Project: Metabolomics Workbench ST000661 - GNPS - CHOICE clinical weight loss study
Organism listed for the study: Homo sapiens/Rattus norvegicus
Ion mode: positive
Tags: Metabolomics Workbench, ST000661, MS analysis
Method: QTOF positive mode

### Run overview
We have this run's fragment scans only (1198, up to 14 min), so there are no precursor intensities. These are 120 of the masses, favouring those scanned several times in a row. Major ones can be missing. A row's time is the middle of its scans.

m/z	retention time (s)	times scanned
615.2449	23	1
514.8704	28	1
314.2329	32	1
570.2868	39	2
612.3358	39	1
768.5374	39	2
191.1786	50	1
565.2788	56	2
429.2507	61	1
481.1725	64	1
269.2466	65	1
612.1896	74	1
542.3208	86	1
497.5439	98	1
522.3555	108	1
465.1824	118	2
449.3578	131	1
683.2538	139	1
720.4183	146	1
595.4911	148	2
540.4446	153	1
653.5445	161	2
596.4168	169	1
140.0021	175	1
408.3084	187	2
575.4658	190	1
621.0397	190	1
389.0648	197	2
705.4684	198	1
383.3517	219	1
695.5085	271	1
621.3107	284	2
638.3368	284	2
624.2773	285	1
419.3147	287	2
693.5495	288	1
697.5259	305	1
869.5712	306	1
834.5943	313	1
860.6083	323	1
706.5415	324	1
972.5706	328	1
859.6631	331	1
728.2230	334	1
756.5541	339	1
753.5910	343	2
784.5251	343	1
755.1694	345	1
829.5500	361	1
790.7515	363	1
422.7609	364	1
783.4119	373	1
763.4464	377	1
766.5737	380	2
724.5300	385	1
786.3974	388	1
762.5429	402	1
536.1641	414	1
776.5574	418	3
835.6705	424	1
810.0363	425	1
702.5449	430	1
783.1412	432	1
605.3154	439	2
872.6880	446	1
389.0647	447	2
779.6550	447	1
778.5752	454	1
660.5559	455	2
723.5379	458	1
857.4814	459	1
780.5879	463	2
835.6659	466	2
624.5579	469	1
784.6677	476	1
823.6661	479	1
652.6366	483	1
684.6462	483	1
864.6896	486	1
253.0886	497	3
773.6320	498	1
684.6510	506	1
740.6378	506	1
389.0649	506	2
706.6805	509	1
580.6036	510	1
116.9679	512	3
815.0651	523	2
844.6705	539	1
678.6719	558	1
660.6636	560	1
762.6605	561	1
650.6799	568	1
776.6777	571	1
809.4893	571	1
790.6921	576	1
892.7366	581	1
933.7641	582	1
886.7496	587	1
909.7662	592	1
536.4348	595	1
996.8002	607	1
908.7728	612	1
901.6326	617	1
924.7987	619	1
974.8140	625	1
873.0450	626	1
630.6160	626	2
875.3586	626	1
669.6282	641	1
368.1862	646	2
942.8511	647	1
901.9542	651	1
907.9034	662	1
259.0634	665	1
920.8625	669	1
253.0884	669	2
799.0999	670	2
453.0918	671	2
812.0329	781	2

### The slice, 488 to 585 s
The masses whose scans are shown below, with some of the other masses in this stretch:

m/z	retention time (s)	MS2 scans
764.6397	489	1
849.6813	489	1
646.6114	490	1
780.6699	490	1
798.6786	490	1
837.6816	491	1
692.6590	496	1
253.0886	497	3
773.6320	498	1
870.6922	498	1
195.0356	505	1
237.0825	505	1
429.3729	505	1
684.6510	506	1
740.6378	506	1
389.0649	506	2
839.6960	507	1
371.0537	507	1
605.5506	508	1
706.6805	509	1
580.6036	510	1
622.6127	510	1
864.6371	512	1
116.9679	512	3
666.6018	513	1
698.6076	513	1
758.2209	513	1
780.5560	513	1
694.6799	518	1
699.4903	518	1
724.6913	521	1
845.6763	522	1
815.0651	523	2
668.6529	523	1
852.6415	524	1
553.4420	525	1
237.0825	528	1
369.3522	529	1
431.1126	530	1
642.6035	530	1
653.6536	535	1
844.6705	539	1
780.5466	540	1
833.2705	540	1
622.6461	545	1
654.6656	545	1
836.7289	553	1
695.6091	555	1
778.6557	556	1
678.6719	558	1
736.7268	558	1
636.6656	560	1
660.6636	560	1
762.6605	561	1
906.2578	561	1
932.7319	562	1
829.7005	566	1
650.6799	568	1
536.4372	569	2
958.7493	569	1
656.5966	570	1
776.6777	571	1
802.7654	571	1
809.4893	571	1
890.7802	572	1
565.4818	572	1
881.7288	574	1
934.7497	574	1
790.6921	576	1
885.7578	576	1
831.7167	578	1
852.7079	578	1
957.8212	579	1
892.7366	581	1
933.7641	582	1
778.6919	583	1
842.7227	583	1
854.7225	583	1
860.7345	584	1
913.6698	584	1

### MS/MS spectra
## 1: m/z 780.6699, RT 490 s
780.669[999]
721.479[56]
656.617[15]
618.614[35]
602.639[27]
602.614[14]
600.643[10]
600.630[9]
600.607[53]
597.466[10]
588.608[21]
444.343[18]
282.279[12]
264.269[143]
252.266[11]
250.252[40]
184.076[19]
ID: Likely formula C47H91NO8 ([M+H-H2O]+, ion C47H90NO7+). Confidence 0.93.
Assigned peaks: 184.076 = C12H10NO+ | 264.269 = C18H34N+ | 282.279 = C18H36NO+ | 588.608 = C40H78NO+ | 600.607 = C41H78NO+ | 600.643 = C42H82N+ | 656.617 = C40H82NO5+ | 780.669 = C47H90NO7+ (precursor)

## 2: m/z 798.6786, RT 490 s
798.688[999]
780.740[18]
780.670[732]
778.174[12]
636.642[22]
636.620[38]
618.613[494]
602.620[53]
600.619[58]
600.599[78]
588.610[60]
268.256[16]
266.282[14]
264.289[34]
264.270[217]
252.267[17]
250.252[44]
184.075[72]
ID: Comes out with scan 1, and the two masses fit one molecule, C47H91NO8, as [M+H-H2O]+ there and [M+H]+ here. So this ion is probably C47H92NO8+.
Assigned peaks: 184.075 = C12H10NO+ | 250.252 = C17H32N+ | 264.270 = C18H34N+ | 588.610 = C40H78NO+ | 618.613 = C45H78+• | 780.670 = C47H90NO7+ loss of H2O | 798.688 = C47H92NO8+ (precursor)

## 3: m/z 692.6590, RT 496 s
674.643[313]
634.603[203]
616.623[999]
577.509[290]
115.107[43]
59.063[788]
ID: Reads as inorganic or metal-containing ion. Confidence 0.65.

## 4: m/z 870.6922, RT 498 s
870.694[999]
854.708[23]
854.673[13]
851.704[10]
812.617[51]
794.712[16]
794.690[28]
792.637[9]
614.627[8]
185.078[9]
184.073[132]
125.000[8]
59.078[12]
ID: phosphatidylcholine; PC 42:2; C50H96NO8P; [M+H]+. Sum composition; the individual chains are not resolved.
Assigned peaks: 125.000 = C2H6O4P+ | 184.073 = C5H15NO4P+ | 614.627 = C42H80NO+ | 812.617 = C46H87NO8P+ loss of C4H10 | 870.694 = C50H97NO8P+ (precursor)

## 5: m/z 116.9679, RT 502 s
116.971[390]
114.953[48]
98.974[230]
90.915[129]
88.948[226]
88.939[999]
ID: Reads as inorganic or metal-containing ion. This scan alone may not settle the call. Confidence 0.78.

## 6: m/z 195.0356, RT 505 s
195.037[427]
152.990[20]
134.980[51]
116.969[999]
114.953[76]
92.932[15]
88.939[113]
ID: Reads as inorganic or metal-containing ion. Confidence 0.80.

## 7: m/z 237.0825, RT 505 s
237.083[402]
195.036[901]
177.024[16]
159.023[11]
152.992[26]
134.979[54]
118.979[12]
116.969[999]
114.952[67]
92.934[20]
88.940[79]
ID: Reads as inorganic or metal-containing ion. Confidence 0.93.

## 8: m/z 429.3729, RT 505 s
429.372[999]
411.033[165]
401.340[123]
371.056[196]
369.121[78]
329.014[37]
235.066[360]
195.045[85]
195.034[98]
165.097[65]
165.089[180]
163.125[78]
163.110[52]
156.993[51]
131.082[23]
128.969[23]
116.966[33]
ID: Ion formula C29H49O2+; adduct and structure open. This scan alone may not settle the call.

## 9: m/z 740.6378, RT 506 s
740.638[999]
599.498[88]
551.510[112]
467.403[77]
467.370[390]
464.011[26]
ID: Ion formula C44H86NO7+; adduct and structure open. This scan alone may not settle the call.

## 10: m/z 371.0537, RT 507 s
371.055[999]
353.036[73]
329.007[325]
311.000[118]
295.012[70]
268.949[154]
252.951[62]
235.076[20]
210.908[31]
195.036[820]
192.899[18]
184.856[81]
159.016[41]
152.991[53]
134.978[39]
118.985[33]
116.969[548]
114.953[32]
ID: Reads as metal adduct ion. Confidence 0.78.

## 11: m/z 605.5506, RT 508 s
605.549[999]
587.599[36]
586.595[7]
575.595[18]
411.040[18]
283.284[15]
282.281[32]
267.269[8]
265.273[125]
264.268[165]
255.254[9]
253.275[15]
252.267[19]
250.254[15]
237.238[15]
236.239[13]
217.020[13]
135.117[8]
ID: Tentative composition C39H73O4+. Another ion of the same compound would help confirm this.

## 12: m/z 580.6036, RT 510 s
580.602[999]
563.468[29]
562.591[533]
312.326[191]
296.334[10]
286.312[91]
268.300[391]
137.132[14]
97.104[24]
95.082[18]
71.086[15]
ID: Likely formula C38H77NO2 ([M+H]+, ion C38H78NO2+). Confidence 0.98.
Ranked candidates for C38H77NO2 [M+H]+: N-[(2S,3R)-3-hydroxyoctadecan-2-yl]icosanamide, CCCCCCCCCCCCCCCCCCCC(=O)NC(C)C(O)CCCCCCCCCCCCCCC, p=0.29 | N-(1-hydroxyoctadecan-2-yl)icosanamide, CCCCCCCCCCCCCCCCCCCC(=O)NC(CO)CCCCCCCCCCCCCCCC, p=0.10 | other, p=0.61
Assigned peaks: 268.300 = C18H38N+ | 286.312 = C18H40NO+ | 312.326 = C20H42NO+ | 562.591 = C38H76NO+ loss of H2O | 580.602 = C38H78NO2+ (precursor)

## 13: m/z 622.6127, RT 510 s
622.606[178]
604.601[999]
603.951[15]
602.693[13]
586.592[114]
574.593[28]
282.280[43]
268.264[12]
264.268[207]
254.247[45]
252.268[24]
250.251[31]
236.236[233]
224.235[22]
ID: A weak lead: Cer 40:1;O2, C40H79NO3, [M+H]+. Confidence 0.51.
Assigned peaks: 236.236 = C16H30N+ | 254.247 = C16H32NO+ | 264.268 = C18H34N+ | 282.280 = C18H36NO+ | 586.592 = C40H76NO+ loss of 2 H2O | 604.601 = C40H78NO2+ loss of H2O

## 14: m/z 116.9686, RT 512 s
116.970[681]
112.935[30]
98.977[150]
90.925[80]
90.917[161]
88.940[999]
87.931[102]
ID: Reads as inorganic or metal-containing ion. Confidence 0.80.

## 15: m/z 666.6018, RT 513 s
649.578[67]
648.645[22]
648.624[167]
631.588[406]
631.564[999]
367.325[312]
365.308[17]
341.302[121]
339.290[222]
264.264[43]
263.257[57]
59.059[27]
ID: Ion formula C41H80NO5+; adduct and structure open. Confidence 1.00. Likely class: Glycerolipids.
Assigned peaks: 339.290 = C21H39O3+ | 631.564 = C41H75O4+ loss of H2O + NH3 | 631.588 = C41H77NO3+• | 649.578 = C41H77O5+ loss of NH3

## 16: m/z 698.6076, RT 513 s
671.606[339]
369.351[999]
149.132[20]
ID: Tentative composition C43H81NNaO4+. Another ion of the same compound would help confirm this. Confidence 0.75.

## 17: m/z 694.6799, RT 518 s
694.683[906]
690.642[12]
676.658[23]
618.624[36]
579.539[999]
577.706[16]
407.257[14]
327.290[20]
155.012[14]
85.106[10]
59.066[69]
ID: Reads as inorganic or metal-containing ion. Confidence 0.80.

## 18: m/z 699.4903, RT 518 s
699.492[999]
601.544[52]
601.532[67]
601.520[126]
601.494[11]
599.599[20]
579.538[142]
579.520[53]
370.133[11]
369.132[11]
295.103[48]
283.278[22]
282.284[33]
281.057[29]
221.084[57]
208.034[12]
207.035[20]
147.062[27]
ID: Ion formula C37H73NaO8P+; adduct and structure open. This scan alone may not settle the call.

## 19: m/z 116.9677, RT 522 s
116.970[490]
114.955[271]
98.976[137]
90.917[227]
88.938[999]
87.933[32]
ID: Reads as inorganic or metal-containing ion. Confidence 0.80.

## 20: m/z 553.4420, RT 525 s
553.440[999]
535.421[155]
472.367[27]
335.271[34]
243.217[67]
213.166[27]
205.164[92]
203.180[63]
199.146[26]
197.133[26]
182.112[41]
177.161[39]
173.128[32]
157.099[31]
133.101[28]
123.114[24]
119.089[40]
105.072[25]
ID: Tentative composition C40H57O+. This scan alone may not settle the call.

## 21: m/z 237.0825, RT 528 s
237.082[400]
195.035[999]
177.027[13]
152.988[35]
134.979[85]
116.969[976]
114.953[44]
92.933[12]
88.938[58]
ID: Reads as inorganic or metal-containing ion. Confidence 0.93.

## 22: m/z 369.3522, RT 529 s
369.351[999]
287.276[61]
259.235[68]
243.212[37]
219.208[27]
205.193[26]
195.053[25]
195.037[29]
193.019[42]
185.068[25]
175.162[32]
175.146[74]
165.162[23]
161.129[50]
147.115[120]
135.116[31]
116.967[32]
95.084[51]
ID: Ion formula C27H45+; adduct and structure open.

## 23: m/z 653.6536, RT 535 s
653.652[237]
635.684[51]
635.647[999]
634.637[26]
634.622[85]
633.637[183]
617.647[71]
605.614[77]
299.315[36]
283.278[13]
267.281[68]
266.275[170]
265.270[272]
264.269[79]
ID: Ranked ion formulas (unconfirmed): C41H85N2O3+ 0.34.

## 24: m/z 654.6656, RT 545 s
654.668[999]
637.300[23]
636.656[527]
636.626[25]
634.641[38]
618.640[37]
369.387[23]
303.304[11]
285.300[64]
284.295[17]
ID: Tentative composition C42H86NO3+. What was isolated is the M+2 isotope of that ion.

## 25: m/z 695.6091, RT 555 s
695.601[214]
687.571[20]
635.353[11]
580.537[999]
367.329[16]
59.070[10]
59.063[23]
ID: Reads as inorganic or metal-containing ion. Confidence 0.65.

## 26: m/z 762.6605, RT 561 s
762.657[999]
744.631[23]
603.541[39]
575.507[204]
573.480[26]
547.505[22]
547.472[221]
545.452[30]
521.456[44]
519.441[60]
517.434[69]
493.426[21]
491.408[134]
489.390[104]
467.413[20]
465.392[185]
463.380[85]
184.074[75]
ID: Precursor ion composition C47H88NO6+; no structure assigned.
Assigned peaks: 463.380 = C29H51O4+ | 465.392 = C29H53O4+ | 491.408 = C31H55O4+ | 493.426 = C31H57O4+ | 519.441 = C33H59O4+ | 521.456 = C33H61O4+ | 547.472 = C35H63O4+ | 575.507 = C37H67O4+ | 744.631 = C47H84O6+• | 762.657 = C47H88NO6+ (precursor)

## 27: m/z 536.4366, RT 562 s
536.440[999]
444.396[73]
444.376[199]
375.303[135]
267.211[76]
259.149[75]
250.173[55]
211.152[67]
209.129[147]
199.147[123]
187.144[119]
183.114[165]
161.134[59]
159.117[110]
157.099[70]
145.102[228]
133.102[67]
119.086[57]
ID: Low-mass fragments fit 159.117 C12H15+, 119.086 C9H11+.

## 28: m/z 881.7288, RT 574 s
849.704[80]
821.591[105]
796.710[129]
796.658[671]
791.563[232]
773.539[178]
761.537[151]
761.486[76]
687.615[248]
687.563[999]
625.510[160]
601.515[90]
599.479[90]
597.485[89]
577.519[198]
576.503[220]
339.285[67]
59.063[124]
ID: Tentative composition C55H97N2O6+. Another ion of the same compound would help confirm this.

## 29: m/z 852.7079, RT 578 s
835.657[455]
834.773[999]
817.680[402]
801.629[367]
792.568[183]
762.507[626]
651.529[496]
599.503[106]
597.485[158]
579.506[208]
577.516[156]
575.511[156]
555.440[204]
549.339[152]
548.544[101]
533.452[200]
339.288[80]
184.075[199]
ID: Level 3: TG 51:7 | C54H90O6 | [M+NH4]+.
Assigned peaks: 548.544 = C36H70NO2+ | 555.440 = C36H59O4+ | 599.503 = C39H67O4+

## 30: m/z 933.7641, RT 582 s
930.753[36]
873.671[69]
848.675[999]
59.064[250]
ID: Ion formula C59H101N2O6+; adduct and structure open. Another ion of the same compound would help confirm this. Confidence 0.96.
Assigned peaks: 848.675 = C54H90NO6+ loss of C5H11N

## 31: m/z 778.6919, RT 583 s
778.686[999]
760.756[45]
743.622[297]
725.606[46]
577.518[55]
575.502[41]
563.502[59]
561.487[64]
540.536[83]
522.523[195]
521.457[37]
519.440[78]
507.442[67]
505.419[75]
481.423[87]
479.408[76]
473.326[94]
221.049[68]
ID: Formula only (level 4): ion C48H92NO6+; adduct uncertain.
Assigned peaks: 479.408 = C30H55O4+ | 481.423 = C30H57O4+ | 507.442 = C32H59O4+ | 519.440 = C33H59O4+ | 521.457 = C33H61O4+ | 522.523 = C34H68NO2+ | 540.536 = C34H70NO3+ | 561.487 = C36H65O4+ | 563.502 = C36H67O4+ | 575.502 = C37H67O4+ | 577.518 = C37H69O4+ | 778.686 = C48H92NO6+ (precursor)

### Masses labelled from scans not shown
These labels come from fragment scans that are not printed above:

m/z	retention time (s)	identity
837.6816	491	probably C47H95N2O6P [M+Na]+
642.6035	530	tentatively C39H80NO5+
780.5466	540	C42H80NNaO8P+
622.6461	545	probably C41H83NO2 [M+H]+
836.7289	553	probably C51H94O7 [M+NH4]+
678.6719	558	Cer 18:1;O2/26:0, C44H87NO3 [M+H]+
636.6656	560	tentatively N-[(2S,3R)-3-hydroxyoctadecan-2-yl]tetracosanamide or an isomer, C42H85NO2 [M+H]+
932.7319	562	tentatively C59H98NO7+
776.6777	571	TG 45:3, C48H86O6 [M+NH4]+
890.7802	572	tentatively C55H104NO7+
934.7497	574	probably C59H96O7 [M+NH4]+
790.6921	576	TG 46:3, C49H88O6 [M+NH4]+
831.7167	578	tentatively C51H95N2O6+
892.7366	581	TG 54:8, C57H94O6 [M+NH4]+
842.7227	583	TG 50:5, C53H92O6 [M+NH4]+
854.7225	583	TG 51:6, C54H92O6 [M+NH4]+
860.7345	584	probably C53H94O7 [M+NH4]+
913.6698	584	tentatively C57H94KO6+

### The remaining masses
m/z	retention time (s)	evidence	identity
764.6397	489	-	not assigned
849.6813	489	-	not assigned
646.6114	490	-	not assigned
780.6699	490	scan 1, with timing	probably [M+H-H2O]+ of the molecule that gives 798.6786 (C47H91NO8)
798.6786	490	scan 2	probably C47H91NO8 [M+H]+
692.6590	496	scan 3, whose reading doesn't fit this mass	not assigned
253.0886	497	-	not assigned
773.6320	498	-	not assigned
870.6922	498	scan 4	PC 42:2, C50H96NO8P [M+H]+
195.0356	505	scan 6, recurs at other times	probably an inorganic or metal-containing ion (perhaps background, or a peak's tail)
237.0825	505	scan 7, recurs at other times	probably an inorganic or metal-containing ion (perhaps background, or a peak's tail)
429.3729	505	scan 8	probably C29H49O2+
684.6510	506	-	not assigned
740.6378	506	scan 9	probably C44H86NO7+
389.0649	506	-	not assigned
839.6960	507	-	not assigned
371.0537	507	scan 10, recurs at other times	probably a metal adduct ion (perhaps background, or a peak's tail)
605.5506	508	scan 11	tentatively C39H73O4+
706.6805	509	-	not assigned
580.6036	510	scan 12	probably C38H77NO2 [M+H]+
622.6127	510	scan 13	tentatively Cer 40:1;O2, C40H79NO3 [M+H]+
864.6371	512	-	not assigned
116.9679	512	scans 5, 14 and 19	probably an inorganic or metal-containing ion
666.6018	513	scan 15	C41H80NO5+
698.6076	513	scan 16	tentatively C43H81NNaO4+
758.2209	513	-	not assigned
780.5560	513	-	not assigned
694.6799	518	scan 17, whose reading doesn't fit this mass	not assigned
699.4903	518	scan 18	probably C37H73NaO8P+
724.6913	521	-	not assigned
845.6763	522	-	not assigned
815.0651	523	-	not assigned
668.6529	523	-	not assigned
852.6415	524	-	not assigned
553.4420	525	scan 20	tentatively C40H57O+
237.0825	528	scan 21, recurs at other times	probably an inorganic or metal-containing ion (perhaps background, or a peak's tail)
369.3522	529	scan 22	probably C27H45+
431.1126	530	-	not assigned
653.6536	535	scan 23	not assigned
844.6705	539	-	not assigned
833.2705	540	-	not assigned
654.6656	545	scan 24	perhaps an isotope peak of C42H86NO3+
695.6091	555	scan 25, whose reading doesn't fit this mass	not assigned
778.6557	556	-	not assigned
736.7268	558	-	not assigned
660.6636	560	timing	probably [M+H-H2O]+ of the molecule that gives 678.6719 (Cer 18:1;O2/26:0)
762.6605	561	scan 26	C47H88NO6+
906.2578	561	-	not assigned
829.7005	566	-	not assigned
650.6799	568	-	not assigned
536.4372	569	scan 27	not assigned
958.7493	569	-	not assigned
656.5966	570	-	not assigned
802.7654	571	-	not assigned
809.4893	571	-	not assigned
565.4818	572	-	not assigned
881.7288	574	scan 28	tentatively C55H97N2O6+
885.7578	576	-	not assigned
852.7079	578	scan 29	TG 51:7, C54H90O6 [M+NH4]+
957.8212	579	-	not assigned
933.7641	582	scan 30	probably C59H101N2O6+
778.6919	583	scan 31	C48H92NO6+

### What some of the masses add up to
- At 490 s, 2 masses probably come from one molecule, C47H91NO8: 798.6786 [M+H]+ and 780.6699 [M+H-H2O]+.
- At 558 s, 2 masses probably come from one molecule, Cer 18:1;O2/26:0 (C44H87NO3): 678.6719 [M+H]+ and 660.6636 [M+H-H2O]+.